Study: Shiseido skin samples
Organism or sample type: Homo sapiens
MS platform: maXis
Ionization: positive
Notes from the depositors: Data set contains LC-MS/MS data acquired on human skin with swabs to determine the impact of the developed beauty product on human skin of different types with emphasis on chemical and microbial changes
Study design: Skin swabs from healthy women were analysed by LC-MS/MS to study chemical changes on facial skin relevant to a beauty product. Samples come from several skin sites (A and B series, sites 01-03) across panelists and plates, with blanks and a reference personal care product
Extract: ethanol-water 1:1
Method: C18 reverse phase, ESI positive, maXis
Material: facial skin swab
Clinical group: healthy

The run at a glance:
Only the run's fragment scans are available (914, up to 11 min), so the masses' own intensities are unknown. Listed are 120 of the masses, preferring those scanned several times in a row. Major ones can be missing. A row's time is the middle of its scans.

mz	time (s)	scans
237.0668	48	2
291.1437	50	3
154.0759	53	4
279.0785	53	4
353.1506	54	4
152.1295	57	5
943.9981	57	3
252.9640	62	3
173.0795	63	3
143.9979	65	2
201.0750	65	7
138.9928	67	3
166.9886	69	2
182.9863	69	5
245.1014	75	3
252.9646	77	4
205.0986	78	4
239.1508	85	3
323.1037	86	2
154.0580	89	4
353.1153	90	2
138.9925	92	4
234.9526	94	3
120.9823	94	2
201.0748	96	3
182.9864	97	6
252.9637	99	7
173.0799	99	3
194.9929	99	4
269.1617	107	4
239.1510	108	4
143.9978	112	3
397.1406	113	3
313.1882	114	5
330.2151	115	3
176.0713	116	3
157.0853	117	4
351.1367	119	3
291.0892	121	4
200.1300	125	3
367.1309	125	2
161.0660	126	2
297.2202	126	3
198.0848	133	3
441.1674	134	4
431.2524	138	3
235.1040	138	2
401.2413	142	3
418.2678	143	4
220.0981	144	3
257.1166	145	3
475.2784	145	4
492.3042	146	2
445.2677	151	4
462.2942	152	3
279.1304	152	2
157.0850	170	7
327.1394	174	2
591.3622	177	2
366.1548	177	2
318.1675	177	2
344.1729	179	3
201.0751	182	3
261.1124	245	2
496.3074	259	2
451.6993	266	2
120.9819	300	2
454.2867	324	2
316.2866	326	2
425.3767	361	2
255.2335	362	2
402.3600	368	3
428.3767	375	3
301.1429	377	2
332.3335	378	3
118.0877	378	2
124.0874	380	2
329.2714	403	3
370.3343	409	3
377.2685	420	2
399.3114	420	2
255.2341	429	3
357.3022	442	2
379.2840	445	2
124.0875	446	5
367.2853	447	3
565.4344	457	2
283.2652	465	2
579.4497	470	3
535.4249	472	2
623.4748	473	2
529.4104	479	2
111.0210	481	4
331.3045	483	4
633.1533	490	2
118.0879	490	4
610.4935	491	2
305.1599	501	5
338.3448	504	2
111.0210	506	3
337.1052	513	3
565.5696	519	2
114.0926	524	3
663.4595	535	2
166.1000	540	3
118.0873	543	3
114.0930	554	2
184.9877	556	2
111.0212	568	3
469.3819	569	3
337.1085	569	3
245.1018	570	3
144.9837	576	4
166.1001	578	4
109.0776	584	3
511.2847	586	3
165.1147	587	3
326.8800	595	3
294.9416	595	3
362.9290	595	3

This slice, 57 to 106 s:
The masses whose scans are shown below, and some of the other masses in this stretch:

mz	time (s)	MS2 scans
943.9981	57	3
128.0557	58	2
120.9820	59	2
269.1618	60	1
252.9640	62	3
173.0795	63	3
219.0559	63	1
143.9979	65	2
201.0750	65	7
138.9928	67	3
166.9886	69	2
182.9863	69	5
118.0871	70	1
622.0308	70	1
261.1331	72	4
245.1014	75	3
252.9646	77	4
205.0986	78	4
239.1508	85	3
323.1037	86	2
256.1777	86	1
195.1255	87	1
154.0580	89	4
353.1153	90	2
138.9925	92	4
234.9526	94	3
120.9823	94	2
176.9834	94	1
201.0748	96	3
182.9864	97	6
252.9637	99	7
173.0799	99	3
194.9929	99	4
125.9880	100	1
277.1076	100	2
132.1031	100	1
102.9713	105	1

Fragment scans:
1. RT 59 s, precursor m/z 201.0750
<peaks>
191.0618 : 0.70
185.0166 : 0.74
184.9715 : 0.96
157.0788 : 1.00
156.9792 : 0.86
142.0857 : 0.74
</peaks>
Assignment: Likely inorganic or metal-containing ion. This scan alone may not settle the call.

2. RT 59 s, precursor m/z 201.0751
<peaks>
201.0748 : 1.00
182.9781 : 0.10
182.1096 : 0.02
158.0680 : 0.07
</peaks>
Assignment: Likely inorganic or metal-containing ion. This scan alone may not settle the call.

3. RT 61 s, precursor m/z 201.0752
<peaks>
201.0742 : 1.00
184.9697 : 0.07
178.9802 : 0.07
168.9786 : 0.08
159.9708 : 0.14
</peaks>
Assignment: Likely inorganic or metal-containing ion. This scan alone may not settle the call.

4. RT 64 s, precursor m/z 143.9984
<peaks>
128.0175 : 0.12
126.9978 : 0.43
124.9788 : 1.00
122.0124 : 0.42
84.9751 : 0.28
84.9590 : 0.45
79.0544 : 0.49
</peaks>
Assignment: Likely inorganic or metal-containing ion. This scan alone may not settle the call.

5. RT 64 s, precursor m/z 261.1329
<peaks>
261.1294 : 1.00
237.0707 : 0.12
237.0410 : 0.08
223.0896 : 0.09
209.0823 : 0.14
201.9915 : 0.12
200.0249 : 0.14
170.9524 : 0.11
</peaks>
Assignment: Ion formula probably C10H22NaO6+. This ion alone may not settle the call.

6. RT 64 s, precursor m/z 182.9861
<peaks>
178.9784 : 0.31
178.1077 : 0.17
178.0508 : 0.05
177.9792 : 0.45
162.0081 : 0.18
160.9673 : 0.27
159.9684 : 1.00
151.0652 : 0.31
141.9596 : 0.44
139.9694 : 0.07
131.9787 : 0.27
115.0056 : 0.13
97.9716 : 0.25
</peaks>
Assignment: Likely inorganic or metal-containing ion.

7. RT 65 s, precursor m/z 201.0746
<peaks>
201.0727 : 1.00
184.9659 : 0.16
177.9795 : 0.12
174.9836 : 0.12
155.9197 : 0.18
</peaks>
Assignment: Likely inorganic or metal-containing ion. This scan alone may not settle the call.

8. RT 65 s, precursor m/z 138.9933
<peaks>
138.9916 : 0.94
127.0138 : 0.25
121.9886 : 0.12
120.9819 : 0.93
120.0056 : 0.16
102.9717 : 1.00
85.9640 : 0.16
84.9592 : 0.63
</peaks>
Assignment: Reads as calcium adduct ion (CaCH7O5+).

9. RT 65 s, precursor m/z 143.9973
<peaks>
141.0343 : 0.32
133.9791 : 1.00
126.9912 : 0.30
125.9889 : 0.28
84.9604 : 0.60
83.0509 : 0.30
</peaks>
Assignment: Likely inorganic or metal-containing ion. This scan alone may not settle the call.

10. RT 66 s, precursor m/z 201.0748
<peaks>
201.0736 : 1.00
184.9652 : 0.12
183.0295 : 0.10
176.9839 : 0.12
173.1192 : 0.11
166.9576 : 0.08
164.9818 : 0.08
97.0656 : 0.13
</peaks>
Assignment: Likely inorganic or metal-containing ion. This scan alone may not settle the call.

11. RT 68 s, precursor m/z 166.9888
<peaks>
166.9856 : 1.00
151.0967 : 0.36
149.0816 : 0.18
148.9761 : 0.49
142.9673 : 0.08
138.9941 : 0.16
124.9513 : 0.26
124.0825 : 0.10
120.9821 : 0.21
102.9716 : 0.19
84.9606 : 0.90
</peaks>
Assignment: Likely inorganic or metal-containing ion.

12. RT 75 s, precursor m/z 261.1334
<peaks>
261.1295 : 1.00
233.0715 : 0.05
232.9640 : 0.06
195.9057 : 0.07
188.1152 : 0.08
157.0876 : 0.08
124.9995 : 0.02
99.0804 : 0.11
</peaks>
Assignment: Ion formula probably C10H22NaO6+. This ion alone may not settle the call.

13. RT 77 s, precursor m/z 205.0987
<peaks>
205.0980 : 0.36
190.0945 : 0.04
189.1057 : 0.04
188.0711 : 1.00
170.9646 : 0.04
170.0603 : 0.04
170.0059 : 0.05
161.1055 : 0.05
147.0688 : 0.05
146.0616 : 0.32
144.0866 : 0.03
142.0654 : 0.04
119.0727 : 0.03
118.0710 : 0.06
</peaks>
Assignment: Likely Tryptophan, NC(Cc1c[nH]c2ccccc12)C(=O)O (C11H12N2O2, [M+H]+). This scan alone may not settle the call.
Annotated peaks:
142.0654 C10H8N+ (CH5NO2 lost)
146.0616 C9H8NO+ (C2H5NO lost)
188.0711 C11H10NO2+ (NH3 lost)
205.0980 C11H13N2O2+ (precursor)
Chance of each structure for C11H12N2O2 [M+H]+:
Tryptophan, NC(Cc1c[nH]c2ccccc12)C(=O)O 0.79
not listed 0.21

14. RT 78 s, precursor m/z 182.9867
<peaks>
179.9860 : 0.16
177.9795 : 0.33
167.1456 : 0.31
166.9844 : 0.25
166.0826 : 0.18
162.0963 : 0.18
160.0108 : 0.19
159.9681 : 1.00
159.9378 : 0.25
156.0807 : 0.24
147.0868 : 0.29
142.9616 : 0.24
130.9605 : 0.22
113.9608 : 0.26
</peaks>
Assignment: Ion formula probably C9H4NaOS+. This scan alone may not settle the call. Some main peaks are unassigned, so the spectrum may be mixed.

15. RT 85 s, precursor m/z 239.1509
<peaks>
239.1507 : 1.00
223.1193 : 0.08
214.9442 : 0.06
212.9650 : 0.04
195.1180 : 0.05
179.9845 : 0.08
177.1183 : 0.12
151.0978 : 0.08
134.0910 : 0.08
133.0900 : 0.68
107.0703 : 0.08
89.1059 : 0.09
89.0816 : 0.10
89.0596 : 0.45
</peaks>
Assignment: Ion formula C10H23O6+; adduct and structure open. This scan alone may not settle the call.

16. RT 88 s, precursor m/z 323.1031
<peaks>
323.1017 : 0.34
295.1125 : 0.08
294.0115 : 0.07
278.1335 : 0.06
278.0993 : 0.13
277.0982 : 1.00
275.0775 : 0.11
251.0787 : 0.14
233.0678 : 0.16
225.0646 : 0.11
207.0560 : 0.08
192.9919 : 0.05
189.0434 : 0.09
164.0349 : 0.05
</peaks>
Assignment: Ion formula probably C18H15N2O4+. This scan alone may not settle the call.
Annotated peaks:
164.0349 C8H6NO3+
207.0560 C13H7N2O+
225.0646 C13H9N2O2+ (C5H6O2 lost)
277.0982 C17H13N2O2+ (CH2O2 lost)
323.1017 C18H15N2O4+ (precursor)

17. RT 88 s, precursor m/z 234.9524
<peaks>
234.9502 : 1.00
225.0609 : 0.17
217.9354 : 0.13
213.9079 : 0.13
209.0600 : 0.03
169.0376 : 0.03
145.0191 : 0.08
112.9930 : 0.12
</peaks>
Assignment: Likely inorganic or metal-containing ion. This scan alone may not settle the call.

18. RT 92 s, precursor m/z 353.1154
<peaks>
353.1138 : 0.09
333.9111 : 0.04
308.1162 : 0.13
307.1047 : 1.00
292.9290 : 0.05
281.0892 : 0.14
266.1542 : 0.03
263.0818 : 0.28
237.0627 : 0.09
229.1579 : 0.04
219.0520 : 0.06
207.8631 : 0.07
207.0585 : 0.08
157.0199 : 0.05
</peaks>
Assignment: Ion formula probably C19H17N2O5+. This scan alone may not settle the call.
Annotated peaks:
263.0818 C16H11N2O2+ (C3H6O3 lost)
281.0892 C16H13N2O3+ (C3H4O2 lost)
307.1047 C18H15N2O3+ (CH2O2 lost)
353.1138 C19H17N2O5+ (precursor)

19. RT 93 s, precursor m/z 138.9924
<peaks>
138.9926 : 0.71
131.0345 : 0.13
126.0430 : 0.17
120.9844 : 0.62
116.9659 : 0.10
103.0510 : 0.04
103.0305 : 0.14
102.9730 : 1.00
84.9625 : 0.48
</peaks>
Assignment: Likely inorganic or metal-containing ion.

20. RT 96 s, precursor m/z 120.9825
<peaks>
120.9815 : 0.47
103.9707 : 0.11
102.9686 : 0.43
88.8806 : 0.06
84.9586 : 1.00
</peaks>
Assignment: Likely inorganic or metal-containing ion. This scan alone may not settle the call.

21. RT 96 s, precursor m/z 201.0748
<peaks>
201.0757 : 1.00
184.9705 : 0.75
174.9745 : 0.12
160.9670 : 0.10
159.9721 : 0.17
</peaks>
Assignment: Likely inorganic or metal-containing ion. This scan alone may not settle the call.

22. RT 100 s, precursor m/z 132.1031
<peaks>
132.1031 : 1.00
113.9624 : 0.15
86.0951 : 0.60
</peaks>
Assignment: Likely formula C6H13NO2 ([M+H]+, ion C6H14NO2+). This scan alone may not settle the call.
Annotated peaks:
86.0951 C5H12N+ (CH2O2 lost)
132.1031 C6H14NO2+ (precursor)
Chance of each structure for C6H13NO2 [M+H]+:
Isoleucine, CCC(C)C(N)C(=O)O 0.24
Leucine, CC(C)CC(N)C(=O)O 0.04
not listed 0.72

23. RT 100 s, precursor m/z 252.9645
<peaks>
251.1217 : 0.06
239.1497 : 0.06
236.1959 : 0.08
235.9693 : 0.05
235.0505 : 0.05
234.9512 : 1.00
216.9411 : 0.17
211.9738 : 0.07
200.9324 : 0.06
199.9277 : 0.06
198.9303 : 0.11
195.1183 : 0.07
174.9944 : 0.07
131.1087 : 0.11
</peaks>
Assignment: Likely inorganic or metal-containing ion.

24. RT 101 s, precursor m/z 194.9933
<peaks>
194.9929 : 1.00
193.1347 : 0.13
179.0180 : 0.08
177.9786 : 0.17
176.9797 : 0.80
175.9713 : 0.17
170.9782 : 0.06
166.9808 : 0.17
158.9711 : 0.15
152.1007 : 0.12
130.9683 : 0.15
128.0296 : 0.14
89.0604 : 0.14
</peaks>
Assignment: Likely inorganic or metal-containing ion. This scan alone may not settle the call.

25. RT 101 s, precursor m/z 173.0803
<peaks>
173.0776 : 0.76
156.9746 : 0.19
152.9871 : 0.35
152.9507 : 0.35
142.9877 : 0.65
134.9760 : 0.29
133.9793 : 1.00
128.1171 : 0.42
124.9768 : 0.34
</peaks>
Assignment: Ion formula probably C6H14NaO4+. This ion alone may not settle the call. Some main peaks are unassigned, so the spectrum may be mixed.

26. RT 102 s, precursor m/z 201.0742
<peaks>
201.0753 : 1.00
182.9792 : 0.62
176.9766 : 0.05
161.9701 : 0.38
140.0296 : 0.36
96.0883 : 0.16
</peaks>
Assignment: Likely inorganic or metal-containing ion. This scan alone may not settle the call.

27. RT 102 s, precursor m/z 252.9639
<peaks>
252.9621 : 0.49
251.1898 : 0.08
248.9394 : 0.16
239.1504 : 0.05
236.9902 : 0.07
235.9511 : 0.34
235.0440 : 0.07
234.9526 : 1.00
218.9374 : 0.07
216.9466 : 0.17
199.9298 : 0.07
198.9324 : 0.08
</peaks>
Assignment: Likely inorganic or metal-containing ion.

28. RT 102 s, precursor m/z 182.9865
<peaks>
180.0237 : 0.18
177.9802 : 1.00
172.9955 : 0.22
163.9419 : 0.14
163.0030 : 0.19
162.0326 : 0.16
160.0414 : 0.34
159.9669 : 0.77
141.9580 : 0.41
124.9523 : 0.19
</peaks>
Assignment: Likely inorganic or metal-containing ion. This scan alone may not settle the call.

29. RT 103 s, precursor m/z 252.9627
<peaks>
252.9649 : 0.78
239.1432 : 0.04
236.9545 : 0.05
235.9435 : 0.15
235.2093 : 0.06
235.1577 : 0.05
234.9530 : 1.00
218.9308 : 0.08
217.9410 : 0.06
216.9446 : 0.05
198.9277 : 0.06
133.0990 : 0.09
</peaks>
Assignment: Likely inorganic or metal-containing ion.

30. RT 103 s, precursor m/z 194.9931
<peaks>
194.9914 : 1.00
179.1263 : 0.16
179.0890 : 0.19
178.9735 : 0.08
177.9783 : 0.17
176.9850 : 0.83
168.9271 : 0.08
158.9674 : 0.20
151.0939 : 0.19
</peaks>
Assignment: Likely inorganic or metal-containing ion. This scan alone may not settle the call.

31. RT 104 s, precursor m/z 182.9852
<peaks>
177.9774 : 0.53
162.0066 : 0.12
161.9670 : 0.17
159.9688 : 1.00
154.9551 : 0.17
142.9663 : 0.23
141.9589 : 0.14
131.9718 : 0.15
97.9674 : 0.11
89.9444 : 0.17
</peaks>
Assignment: Likely inorganic or metal-containing ion.

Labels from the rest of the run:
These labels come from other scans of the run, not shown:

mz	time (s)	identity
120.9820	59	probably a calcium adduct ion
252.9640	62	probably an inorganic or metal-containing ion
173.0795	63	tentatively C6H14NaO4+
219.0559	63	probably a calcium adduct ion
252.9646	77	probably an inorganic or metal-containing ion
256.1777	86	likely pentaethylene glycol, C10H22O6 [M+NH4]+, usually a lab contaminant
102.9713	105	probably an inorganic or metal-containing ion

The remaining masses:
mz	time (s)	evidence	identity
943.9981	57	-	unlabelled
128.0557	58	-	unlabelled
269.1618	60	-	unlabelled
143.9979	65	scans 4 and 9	probably an inorganic or metal-containing ion
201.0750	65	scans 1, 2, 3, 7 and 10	probably an inorganic or metal-containing ion
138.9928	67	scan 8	probably a calcium adduct ion
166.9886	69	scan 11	probably an inorganic or metal-containing ion
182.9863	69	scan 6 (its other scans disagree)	probably an inorganic or metal-containing ion
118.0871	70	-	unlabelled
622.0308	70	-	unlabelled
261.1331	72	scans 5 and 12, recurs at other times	tentatively C10H22NaO6+ (perhaps background, or a peak's tail)
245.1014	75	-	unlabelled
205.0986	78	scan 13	likely Tryptophan, C11H12N2O2 [M+H]+
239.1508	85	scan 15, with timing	probably [M+H]+ of the molecule that gives 256.1777 (likely pentaethylene glycol), usually a lab contaminant
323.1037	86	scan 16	tentatively C18H15N2O4+
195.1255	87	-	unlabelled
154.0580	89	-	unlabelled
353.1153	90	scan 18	tentatively C19H17N2O5+
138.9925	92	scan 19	probably an inorganic or metal-containing ion
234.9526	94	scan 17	probably an inorganic or metal-containing ion
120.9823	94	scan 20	probably an inorganic or metal-containing ion
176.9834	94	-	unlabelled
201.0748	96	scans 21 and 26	probably an inorganic or metal-containing ion
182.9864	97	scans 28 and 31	probably an inorganic or metal-containing ion
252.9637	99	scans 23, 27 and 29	probably an inorganic or metal-containing ion
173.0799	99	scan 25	tentatively C6H14NaO4+ (the spectrum may be mixed)
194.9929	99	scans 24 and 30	probably an inorganic or metal-containing ion
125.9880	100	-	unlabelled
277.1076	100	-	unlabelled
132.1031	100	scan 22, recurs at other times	probably C6H13NO2 [M+H]+ (perhaps background, or a peak's tail)

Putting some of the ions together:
- At 86 s, 2 masses probably come from one molecule, likely pentaethylene glycol (C10H22O6), usually a lab contaminant: 256.1777 [M+NH4]+ and 239.1508 [M+H]+.